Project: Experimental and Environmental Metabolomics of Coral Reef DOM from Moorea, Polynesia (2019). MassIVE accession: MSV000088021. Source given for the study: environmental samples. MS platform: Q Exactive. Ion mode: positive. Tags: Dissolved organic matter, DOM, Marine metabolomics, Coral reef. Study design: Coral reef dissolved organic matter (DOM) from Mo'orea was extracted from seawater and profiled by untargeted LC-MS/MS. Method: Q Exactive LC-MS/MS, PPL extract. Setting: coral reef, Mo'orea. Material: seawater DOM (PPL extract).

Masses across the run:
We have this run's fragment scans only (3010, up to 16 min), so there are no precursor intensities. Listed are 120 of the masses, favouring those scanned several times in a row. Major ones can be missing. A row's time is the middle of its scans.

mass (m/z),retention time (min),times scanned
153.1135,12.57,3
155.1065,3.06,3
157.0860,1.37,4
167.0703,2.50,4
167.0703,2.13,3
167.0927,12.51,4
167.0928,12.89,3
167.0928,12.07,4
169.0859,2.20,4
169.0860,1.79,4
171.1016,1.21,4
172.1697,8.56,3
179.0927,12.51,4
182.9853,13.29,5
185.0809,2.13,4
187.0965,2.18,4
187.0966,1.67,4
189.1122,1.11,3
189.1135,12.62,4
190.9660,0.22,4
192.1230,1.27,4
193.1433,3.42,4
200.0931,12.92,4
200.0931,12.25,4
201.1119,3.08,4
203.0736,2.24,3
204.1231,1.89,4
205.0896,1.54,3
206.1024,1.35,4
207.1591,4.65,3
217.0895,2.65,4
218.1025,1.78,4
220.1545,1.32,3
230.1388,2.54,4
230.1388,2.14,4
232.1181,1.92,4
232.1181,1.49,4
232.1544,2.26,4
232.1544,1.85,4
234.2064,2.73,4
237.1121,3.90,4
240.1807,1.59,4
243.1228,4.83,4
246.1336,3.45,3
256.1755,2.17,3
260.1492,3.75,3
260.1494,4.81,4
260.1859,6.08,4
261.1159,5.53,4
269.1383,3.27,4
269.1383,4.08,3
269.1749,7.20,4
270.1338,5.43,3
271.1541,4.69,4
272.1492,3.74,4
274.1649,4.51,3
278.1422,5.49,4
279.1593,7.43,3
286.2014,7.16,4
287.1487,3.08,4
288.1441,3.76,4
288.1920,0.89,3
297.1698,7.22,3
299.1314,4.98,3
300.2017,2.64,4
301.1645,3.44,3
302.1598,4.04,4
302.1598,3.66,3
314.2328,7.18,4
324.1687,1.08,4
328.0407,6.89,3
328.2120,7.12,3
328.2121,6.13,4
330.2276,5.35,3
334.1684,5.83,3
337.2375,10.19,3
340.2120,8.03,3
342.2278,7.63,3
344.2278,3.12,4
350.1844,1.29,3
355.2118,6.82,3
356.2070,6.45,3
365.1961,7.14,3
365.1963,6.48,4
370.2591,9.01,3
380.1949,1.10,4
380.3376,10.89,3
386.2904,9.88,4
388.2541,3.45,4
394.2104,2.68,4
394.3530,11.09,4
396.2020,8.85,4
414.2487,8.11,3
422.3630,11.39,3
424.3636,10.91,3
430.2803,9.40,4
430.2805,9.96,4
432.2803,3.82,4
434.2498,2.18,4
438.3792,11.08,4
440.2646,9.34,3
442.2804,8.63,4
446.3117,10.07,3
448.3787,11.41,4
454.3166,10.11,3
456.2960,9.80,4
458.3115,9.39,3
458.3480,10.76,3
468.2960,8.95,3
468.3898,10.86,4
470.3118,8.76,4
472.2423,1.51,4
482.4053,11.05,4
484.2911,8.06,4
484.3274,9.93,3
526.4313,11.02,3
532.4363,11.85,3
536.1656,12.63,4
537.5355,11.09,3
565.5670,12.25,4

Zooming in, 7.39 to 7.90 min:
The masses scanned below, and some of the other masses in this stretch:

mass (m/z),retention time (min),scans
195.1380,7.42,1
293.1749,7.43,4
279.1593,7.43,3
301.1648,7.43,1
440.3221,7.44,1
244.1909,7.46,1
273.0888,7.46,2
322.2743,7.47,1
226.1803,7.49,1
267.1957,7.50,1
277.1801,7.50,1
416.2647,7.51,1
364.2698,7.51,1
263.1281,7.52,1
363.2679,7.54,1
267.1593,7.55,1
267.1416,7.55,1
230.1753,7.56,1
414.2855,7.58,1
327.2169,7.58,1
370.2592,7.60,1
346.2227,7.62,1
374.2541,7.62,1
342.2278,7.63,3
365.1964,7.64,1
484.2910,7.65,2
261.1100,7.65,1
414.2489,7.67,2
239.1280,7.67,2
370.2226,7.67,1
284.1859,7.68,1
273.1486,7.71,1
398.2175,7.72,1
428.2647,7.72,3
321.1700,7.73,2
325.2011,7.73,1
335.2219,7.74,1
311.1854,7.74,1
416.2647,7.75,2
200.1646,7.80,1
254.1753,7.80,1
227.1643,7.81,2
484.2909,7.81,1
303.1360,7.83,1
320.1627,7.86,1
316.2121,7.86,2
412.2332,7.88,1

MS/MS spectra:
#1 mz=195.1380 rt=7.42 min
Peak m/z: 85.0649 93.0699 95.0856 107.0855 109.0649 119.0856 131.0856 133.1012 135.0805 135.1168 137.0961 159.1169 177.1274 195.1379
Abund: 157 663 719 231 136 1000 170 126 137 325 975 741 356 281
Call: The ion is C12H19O2+. Confidence 1.00.
Fragment ions: 195.1379 precursor; 177.1274 C12H17O+ (loss of H2O); 159.1169 C12H15+ (loss of 2 H2O); 137.0961 C9H13O+ (loss of C3H6O); 135.1168 C10H15+ (loss of C2H4O2); 131.0856 C10H11+; 119.0856 C9H11+ (loss of C3H8O2); 109.0649 C7H9O+ (loss of C5H10O); 107.0855 C8H11+ (loss of C4H8O2); 95.0856 C7H11+ (loss of C5H8O2); 93.0699 C7H9+ (loss of C5H10O2); 85.0649 C5H9O+ (loss of C7H10O)

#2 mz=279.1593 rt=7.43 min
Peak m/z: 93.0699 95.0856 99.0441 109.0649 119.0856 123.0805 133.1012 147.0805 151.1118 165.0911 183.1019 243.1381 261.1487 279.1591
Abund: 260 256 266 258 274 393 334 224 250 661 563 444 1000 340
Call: The ion is C16H23O4+. Confidence 1.00.
Fragment ions: 279.1591 precursor; 261.1487 C16H21O3+ (loss of H2O); 243.1381 C16H19O2+ (loss of 2 H2O); 183.1019 C10H15O3+ (loss of C6H8O); 151.1118 C10H15O+ (loss of C6H8O3); 147.0805 C10H11O+ (loss of C6H12O3); 119.0856 C9H11+ (loss of C7H12O4); 109.0649 C7H9O+ (loss of C9H14O3); 99.0441 C5H7O2+ (loss of C11H16O2); 95.0856 C7H11+ (loss of C9H12O4); 93.0699 C7H9+ (loss of C9H14O4)

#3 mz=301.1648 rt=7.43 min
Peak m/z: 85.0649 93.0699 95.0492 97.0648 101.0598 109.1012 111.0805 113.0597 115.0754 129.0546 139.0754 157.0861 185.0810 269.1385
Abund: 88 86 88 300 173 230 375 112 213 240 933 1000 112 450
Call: The ion is C15H25O6+. Confidence 1.00.
Fragment ions: 269.1385 C14H21O5+ (loss of CH4O); 185.0810 C9H13O4+ (loss of C6H12O2); 157.0861 C8H13O3+ (loss of C7H12O3); 139.0754 C8H11O2+ (loss of C7H14O4); 129.0546 C6H9O3+ (loss of C9H16O3); 115.0754 C6H11O2+ (loss of C9H14O4); 113.0597 C6H9O2+ (loss of C9H16O4); 111.0805 C7H11O+ (loss of C8H14O5); 109.1012 C8H13+ (loss of C7H12O6); 101.0598 C5H9O2+; 97.0648 C6H9O+; 95.0492 C6H7O+; 93.0699 C7H9+; 85.0649 C5H9O+

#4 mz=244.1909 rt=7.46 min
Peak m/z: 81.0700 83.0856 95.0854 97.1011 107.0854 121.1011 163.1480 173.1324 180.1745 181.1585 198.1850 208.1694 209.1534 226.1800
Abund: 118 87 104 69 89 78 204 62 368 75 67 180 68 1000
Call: Ion C13H26NO3+, likely [M+H]+ of C13H25NO3; structure open. Confidence 0.98. Likely class: Fatty Acyls.
Fragment ions: 226.1800 C13H24NO2+ (loss of H2O); 209.1534 C13H21O2+ (loss of H2O + NH3); 208.1694 C13H22NO+ (loss of 2 H2O); 198.1850 C12H24NO+ (loss of CH2O2); 181.1585 C12H21O+ (loss of CH5NO2); 180.1745 C12H22N+ (loss of CH2O2 + H2O); 173.1324 C13H17+; 163.1480 C12H19+; 107.0854 C8H11+; 97.1011 C7H13+ (loss of C6H13NO3); 95.0854 C7H11+ (loss of C6H15NO3); 83.0856 C6H11+ (loss of C7H15NO3); 81.0700 C6H9+ (loss of C7H17NO3)
Candidates for C13H25NO3 [M+H]+, with the chance of each: 13-amino-13-oxotridecanoic acid, NC(=O)CCCCCCCCCCCC(=O)O (in silico) (0.21); not listed (0.79)

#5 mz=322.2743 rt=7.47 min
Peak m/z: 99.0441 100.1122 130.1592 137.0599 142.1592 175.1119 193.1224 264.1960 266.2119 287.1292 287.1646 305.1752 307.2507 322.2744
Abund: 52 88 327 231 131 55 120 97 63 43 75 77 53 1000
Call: The ion is C20H36NO2+. Confidence 1.00.
Fragment ions: 322.2744 precursor; 307.2507 C19H33NO2+•; 266.2119 C16H28NO2+ (loss of C4H8); 264.1960 C16H26NO2+ (loss of C4H10); 193.1224 C12H17O2+ (loss of C8H19N); 175.1119 C12H15O+; 142.1592 C9H20N+ (loss of C11H16O2); 137.0599 C8H9O2+ (loss of C12H27N); 130.1592 C8H20N+ (loss of C12H16O2); 100.1122 C6H14N+; 99.0441 C5H7O2+

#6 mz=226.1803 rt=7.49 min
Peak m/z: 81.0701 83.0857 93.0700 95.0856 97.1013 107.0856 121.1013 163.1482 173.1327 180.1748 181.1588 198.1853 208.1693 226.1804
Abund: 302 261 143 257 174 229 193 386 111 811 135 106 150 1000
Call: Comes out with scan 4, and the two masses fit one molecule, C13H25NO3, as [M+H]+ there and [M+H-H2O]+ here. The ion is then C13H24NO2+.
Fragment ions: 226.1804 precursor; 208.1693 C13H22NO+ (loss of H2O); 181.1588 C12H21O+ (loss of CH3NO); 180.1748 C12H22N+ (loss of CH2O2); 173.1327 C13H17+ (loss of 2 H2O + NH3); 163.1482 C12H19+ (loss of CH5NO2); 107.0856 C8H11+ (loss of C5H13NO2); 97.1013 C7H13+ (loss of C6H11NO2); 95.0856 C7H11+ (loss of C6H13NO2); 93.0700 C7H9+ (loss of C6H15NO2); 83.0857 C6H11+ (loss of C7H13NO2); 81.0701 C6H9+ (loss of C7H15NO2)

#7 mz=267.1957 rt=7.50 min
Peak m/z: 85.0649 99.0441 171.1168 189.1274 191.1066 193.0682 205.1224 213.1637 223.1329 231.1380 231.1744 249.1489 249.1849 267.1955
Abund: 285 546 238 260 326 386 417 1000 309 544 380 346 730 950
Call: The ion is C16H27O3+. Confidence 1.00.
Fragment ions: 267.1955 precursor; 249.1849 C16H25O2+ (loss of H2O); 231.1744 C16H23O+ (loss of 2 H2O); 223.1329 C13H19O3+ (loss of C3H8); 213.1637 C16H21+ (loss of 3 H2O); 205.1224 C13H17O2+; 189.1274 C13H17O+; 171.1168 C13H15+; 99.0441 C5H7O2+ (loss of C11H20O); 85.0649 C5H9O+ (loss of C11H18O2)

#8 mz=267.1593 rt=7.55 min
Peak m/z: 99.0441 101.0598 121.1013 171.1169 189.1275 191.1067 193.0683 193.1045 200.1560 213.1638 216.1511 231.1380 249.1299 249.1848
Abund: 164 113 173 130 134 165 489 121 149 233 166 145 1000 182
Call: Tentative composition C15H23O4+. Much of the strong signal is not assigned to this ion.

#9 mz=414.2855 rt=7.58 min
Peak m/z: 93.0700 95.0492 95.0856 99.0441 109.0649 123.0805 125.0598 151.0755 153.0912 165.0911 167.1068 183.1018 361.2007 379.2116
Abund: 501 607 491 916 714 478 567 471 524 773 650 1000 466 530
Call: Ion C22H40NO6+, likely [M+NH4]+ of C22H36O6; structure open. Confidence 0.90.
Fragment ions: 183.1018 C10H15O3+; 153.0912 C9H13O2+; 151.0755 C9H11O2+; 109.0649 C7H9O+; 99.0441 C5H7O2+; 95.0856 C7H11+; 95.0492 C6H7O+; 93.0700 C7H9+

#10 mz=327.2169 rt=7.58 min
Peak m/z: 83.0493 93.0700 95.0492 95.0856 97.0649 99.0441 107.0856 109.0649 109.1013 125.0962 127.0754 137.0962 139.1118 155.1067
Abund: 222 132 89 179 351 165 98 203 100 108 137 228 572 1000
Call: The ion is C18H31O5+. Confidence 0.93.
Fragment ions: 155.1067 C9H15O2+ (loss of C9H16O3); 139.1118 C9H15O+ (loss of C9H16O4); 137.0962 C9H13O+ (loss of C9H18O4); 127.0754 C7H11O2+; 125.0962 C8H13O+; 109.1013 C8H13+; 109.0649 C7H9O+; 107.0856 C8H11+; 99.0441 C5H7O2+; 97.0649 C6H9O+; 95.0856 C7H11+; 95.0492 C6H7O+; 93.0700 C7H9+; 83.0493 C5H7O+

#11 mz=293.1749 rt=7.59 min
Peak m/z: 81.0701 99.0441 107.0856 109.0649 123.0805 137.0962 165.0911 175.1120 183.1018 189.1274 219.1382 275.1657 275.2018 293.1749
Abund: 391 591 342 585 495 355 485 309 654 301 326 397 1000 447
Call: The ion is C17H25O4+. Confidence 0.98.
Fragment ions: 293.1749 precursor; 219.1382 C14H19O2+ (loss of C3H6O2); 189.1274 C13H17O+ (loss of C4H8O3); 183.1018 C10H15O3+ (loss of C7H10O); 175.1120 C12H15O+ (loss of C5H10O3); 137.0962 C9H13O+ (loss of C8H12O3); 109.0649 C7H9O+ (loss of C10H16O3); 107.0856 C8H11+ (loss of C9H14O4); 99.0441 C5H7O2+ (loss of C12H18O2); 81.0701 C6H9+

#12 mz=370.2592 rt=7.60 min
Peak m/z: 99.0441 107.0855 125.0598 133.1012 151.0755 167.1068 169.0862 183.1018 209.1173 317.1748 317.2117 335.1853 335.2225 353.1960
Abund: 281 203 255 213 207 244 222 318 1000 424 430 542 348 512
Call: Ion C20H36NO5+, likely [M+NH4]+ of C20H32O5; structure open. Confidence 0.98.
Fragment ions: 335.2225 C20H31O4+ (loss of H2O + NH3); 317.2117 C20H29O3+ (loss of 2 H2O + NH3); 209.1173 C12H17O3+ (loss of C8H19NO2); 183.1018 C10H15O3+ (loss of C10H21NO2); 169.0862 C9H13O3+; 151.0755 C9H11O2+; 107.0855 C8H11+; 99.0441 C5H7O2+

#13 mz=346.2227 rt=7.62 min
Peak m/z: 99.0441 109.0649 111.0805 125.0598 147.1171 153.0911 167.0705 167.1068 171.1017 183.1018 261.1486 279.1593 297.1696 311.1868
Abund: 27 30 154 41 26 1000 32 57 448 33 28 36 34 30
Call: Ion C17H32NO6+, likely [M+NH4]+ of C17H28O6; structure open. Confidence 0.96.
Fragment ions: 171.1017 C9H15O3+ (loss of C8H17NO3); 153.0911 C9H13O2+ (loss of C8H19NO4); 111.0805 C7H11O+

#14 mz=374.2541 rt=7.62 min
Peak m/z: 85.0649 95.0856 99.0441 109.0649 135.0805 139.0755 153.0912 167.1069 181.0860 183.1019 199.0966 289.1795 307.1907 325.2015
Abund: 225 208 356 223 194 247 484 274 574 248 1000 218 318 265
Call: Ion C19H36NO6+, likely [M+NH4]+ of C19H32O6; structure open. Confidence 0.99.
Fragment ions: 325.2015 C18H29O5+; 307.1907 C18H27O4+; 289.1795 C18H25O3+; 199.0966 C10H15O4+ (loss of C9H21NO2); 183.1019 C10H15O3+ (loss of C9H21NO3); 181.0860 C10H13O3+; 153.0912 C9H13O2+; 139.0755 C8H11O2+; 109.0649 C7H9O+; 99.0441 C5H7O2+; 95.0856 C7H11+; 85.0649 C5H9O+

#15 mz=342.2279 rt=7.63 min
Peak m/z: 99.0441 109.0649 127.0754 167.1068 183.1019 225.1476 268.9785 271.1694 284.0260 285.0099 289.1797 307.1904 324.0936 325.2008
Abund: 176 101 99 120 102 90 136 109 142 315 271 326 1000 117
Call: Ion C18H32NO5+, likely [M+NH4]+ of C18H28O5; structure open. Much of the strong signal is not assigned to this ion.

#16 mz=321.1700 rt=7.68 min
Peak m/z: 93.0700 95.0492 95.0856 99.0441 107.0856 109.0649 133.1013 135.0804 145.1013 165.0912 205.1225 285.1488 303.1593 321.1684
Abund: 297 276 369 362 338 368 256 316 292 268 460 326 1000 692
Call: The ion is C18H25O5+. Confidence 0.99.
Fragment ions: 321.1684 precursor; 303.1593 C18H23O4+ (loss of H2O); 285.1488 C18H21O3+ (loss of 2 H2O); 205.1225 C13H17O2+ (loss of C5H8O3); 145.1013 C11H13+ (loss of C7H12O5); 109.0649 C7H9O+; 107.0856 C8H11+; 99.0441 C5H7O2+; 95.0856 C7H11+; 95.0492 C6H7O+; 93.0700 C7H9+

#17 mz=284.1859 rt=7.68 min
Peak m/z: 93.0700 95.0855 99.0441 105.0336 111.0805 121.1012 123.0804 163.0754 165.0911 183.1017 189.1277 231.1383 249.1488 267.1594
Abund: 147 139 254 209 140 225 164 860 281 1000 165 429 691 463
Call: Ion C15H26NO4+, likely [M+NH4]+ of C15H22O4; structure open. Confidence 0.96.
Fragment ions: 267.1594 C15H23O4+ (loss of NH3); 249.1488 C15H21O3+ (loss of H2O + NH3); 231.1383 C15H19O2+ (loss of 2 H2O + NH3); 189.1277 C13H17O+; 183.1017 C10H15O3+ (loss of C5H11NO); 111.0805 C7H11O+ (loss of C8H15NO3); 105.0336 C7H5O+; 99.0441 C5H7O2+ (loss of C10H19NO2); 95.0855 C7H11+ (loss of C8H15NO4); 93.0700 C7H9+ (loss of C8H17NO4)

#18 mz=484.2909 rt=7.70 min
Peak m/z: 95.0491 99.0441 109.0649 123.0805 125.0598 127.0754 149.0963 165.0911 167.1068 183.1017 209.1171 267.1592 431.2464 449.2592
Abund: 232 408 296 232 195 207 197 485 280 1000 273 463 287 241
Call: Ion C25H42NO8+, likely [M+NH4]+ of C25H38O8; structure open. Confidence 0.97.
Fragment ions: 267.1592 C15H23O4+; 209.1171 C12H17O3+; 183.1017 C10H15O3+; 127.0754 C7H11O2+; 109.0649 C7H9O+; 99.0441 C5H7O2+; 95.0491 C6H7O+

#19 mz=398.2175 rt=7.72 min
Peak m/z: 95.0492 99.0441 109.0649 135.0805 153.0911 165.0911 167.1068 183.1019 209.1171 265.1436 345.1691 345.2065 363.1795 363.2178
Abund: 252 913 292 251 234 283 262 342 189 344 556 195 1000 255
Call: Ion C20H32NO7+, likely [M+NH4]+ of C20H28O7; structure open. Confidence 0.99.
Fragment ions: 363.1795 C20H27O6+ (loss of H2O + NH3); 345.1691 C20H25O5+ (loss of 2 H2O + NH3); 265.1436 C15H21O4+ (loss of C5H11NO3); 209.1171 C12H17O3+ (loss of C8H15NO4); 183.1019 C10H15O3+; 153.0911 C9H13O2+; 109.0649 C7H9O+; 99.0441 C5H7O2+; 95.0492 C6H7O+

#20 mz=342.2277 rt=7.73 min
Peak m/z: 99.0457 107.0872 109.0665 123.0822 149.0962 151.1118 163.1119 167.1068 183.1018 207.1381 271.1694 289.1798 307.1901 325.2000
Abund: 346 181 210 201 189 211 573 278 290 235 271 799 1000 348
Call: Ion C18H32NO5+, likely [M+NH4]+ of C18H28O5; structure open. Confidence 0.97.
Fragment ions: 307.1901 C18H27O4+ (loss of H2O + NH3); 289.1798 C18H25O3+ (loss of 2 H2O + NH3); 271.1694 C18H23O2+; 207.1381 C13H19O2+ (loss of C5H13NO3); 183.1018 C10H15O3+ (loss of C8H17NO2); 163.1119 C11H15O+ (loss of C7H17NO4); 151.1118 C10H15O+ (loss of C8H17NO4)

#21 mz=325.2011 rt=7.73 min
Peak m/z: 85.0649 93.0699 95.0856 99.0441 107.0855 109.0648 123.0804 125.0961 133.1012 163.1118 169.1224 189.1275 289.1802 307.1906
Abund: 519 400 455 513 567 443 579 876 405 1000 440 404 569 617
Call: Tentative composition C18H29O5+. Confidence 0.88.
Fragment ions: 307.1906 C18H27O4+ (loss of H2O); 289.1802 C18H25O3+ (loss of 2 H2O); 189.1275 C13H17O+ (loss of C5H12O4); 169.1224 C10H17O2+ (loss of C8H12O3); 163.1118 C11H15O+ (loss of C7H14O4); 125.0961 C8H13O+; 109.0648 C7H9O+; 107.0855 C8H11+; 99.0441 C5H7O2+; 95.0856 C7H11+; 93.0699 C7H9+; 85.0649 C5H9O+

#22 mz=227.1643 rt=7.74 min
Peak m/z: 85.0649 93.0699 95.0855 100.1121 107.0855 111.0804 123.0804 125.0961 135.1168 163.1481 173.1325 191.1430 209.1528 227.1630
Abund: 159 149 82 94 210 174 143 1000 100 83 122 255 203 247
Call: The ion is C13H23O3+. Confidence 1.00.
Fragment ions: 227.1630 precursor; 191.1430 C13H19O+ (loss of 2 H2O); 173.1325 C13H17+ (loss of 3 H2O); 163.1481 C12H19+ (loss of CH2O2 + H2O); 135.1168 C10H15+ (loss of C3H8O3); 125.0961 C8H13O+ (loss of C5H10O2); 111.0804 C7H11O+ (loss of C6H12O2); 107.0855 C8H11+ (loss of C5H12O3); 95.0855 C7H11+ (loss of C6H12O3); 93.0699 C7H9+ (loss of C6H14O3); 85.0649 C5H9O+ (loss of C8H14O2)

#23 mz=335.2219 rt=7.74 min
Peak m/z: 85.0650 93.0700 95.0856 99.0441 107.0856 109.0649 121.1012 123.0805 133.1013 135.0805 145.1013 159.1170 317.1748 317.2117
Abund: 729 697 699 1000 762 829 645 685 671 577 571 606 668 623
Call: The ion is C20H31O4+. Confidence 1.00.
Fragment ions: 317.2117 C20H29O3+ (loss of H2O); 159.1170 C12H15+ (loss of C8H16O4); 145.1013 C11H13+ (loss of C9H18O4); 109.0649 C7H9O+; 107.0856 C8H11+; 99.0441 C5H7O2+; 95.0856 C7H11+; 93.0700 C7H9+; 85.0650 C5H9O+

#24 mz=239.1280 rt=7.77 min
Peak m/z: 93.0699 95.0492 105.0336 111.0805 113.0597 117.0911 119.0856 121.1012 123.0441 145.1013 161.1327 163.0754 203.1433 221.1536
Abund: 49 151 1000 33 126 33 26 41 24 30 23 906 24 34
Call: Ion C13H19O4+, likely [M+H]+ of C13H18O4; structure open. Confidence 0.99. Likely class: Benzene and substituted derivatives.
Fragment ions: 163.0754 C10H11O2+ (loss of C3H8O2); 113.0597 C6H9O2+ (loss of C7H10O2); 105.0336 C7H5O+ (loss of C6H14O3); 95.0492 C6H7O+ (loss of C7H12O3); 93.0699 C7H9+ (loss of C6H10O4)

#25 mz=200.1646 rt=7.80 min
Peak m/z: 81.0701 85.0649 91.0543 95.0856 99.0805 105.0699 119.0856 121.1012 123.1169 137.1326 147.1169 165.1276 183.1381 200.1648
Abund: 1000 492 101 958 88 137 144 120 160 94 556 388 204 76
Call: The ion is C11H22NO2+. Confidence 0.96.
Fragment ions: 200.1648 precursor; 183.1381 C11H19O2+ (loss of NH3); 165.1276 C11H17O+ (loss of H2O + NH3); 147.1169 C11H15+ (loss of 2 H2O + NH3); 137.1326 C10H17+ (loss of CH5NO2); 123.1169 C9H15+ (loss of C2H7NO2); 119.0856 C9H11+; 105.0699 C8H9+; 99.0805 C6H11O+ (loss of C5H11NO); 95.0856 C7H11+ (loss of C4H11NO2); 91.0543 C7H7+; 85.0649 C5H9O+ (loss of C6H13NO); 81.0701 C6H9+ (loss of C5H13NO2)

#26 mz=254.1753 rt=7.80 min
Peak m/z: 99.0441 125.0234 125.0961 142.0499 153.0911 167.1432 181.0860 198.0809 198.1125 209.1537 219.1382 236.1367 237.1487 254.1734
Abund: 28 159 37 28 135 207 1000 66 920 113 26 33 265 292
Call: The ion is C14H24NO3+. Confidence 0.99.
Fragment ions: 254.1734 precursor; 237.1487 C14H21O3+ (loss of NH3); 209.1537 C13H21O2+ (loss of CH3NO); 198.1125 C10H16NO3+ (loss of C4H8); 181.0860 C10H13O3+ (loss of C4H11N); 167.1432 C11H19O+ (loss of C3H5NO2); 153.0911 C9H13O2+ (loss of C5H11NO); 125.0234 C6H5O3+ (loss of C8H19N)

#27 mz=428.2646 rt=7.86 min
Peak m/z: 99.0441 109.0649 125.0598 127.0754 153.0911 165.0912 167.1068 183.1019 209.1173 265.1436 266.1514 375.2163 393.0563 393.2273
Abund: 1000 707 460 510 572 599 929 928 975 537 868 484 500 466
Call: Ion C22H38NO7+, likely [M+NH4]+ of C22H34O7; structure open. Confidence 0.97.
Fragment ions: 393.2273 C22H33O6+ (loss of H2O + NH3); 375.2163 C22H31O5+ (loss of 2 H2O + NH3); 266.1514 C15H22O4+•; 265.1436 C15H21O4+ (loss of C7H17NO3); 209.1173 C12H17O3+; 183.1019 C10H15O3+; 153.0911 C9H13O2+; 127.0754 C7H11O2+; 109.0649 C7H9O+; 99.0441 C5H7O2+

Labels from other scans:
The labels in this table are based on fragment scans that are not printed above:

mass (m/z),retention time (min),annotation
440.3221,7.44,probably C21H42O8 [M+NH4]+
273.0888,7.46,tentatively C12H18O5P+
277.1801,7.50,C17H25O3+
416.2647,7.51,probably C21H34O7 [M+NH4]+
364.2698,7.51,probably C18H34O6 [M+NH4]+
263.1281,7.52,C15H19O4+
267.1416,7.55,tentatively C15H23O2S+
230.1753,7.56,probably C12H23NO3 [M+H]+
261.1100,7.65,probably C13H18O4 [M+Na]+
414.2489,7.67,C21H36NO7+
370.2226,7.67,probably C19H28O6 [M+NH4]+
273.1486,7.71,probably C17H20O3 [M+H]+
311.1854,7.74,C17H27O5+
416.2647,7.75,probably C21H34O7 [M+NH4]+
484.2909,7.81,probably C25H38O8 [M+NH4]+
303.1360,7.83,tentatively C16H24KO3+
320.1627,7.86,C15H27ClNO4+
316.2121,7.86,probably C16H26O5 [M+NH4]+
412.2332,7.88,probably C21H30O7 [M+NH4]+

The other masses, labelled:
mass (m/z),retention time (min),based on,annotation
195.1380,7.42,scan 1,C12H19O2+
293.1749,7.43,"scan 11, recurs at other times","C17H25O4+ (perhaps background, or a peak's tail)"
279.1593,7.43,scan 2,C16H23O4+
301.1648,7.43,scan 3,C15H25O6+
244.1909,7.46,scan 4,probably C13H25NO3 [M+H]+
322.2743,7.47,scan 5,C20H36NO2+
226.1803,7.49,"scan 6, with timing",probably [M+H-H2O]+ of the molecule that gives 244.1909 (C13H25NO3)
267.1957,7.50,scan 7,C16H27O3+
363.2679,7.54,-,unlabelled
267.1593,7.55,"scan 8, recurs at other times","tentatively C15H23O4+ (the spectrum may be mixed) (perhaps background, or a peak's tail)"
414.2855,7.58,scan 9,probably C22H36O6 [M+NH4]+
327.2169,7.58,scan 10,C18H31O5+
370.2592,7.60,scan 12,probably C20H32O5 [M+NH4]+
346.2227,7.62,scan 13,probably C17H28O6 [M+NH4]+
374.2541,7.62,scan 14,probably C19H32O6 [M+NH4]+
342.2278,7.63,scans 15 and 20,probably C18H28O5 [M+NH4]+ (the spectrum may be mixed)
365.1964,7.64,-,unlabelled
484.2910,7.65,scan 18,probably C25H38O8 [M+NH4]+
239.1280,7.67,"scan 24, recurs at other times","probably C13H18O4 [M+H]+ (perhaps background, or a peak's tail)"
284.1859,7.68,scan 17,probably C15H22O4 [M+NH4]+
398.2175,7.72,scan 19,probably C20H28O7 [M+NH4]+
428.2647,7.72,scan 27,probably C22H34O7 [M+NH4]+
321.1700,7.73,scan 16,C18H25O5+
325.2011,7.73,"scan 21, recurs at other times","tentatively C18H29O5+ (perhaps background, or a peak's tail)"
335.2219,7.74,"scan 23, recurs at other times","C20H31O4+ (perhaps background, or a peak's tail)"
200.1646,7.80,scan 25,C11H22NO2+
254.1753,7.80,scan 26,C14H24NO3+
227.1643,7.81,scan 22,C13H23O3+

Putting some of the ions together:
- At 7.46 min, 2 masses probably come from one molecule, C13H25NO3: 244.1909 [M+H]+ and 226.1803 [M+H-H2O]+.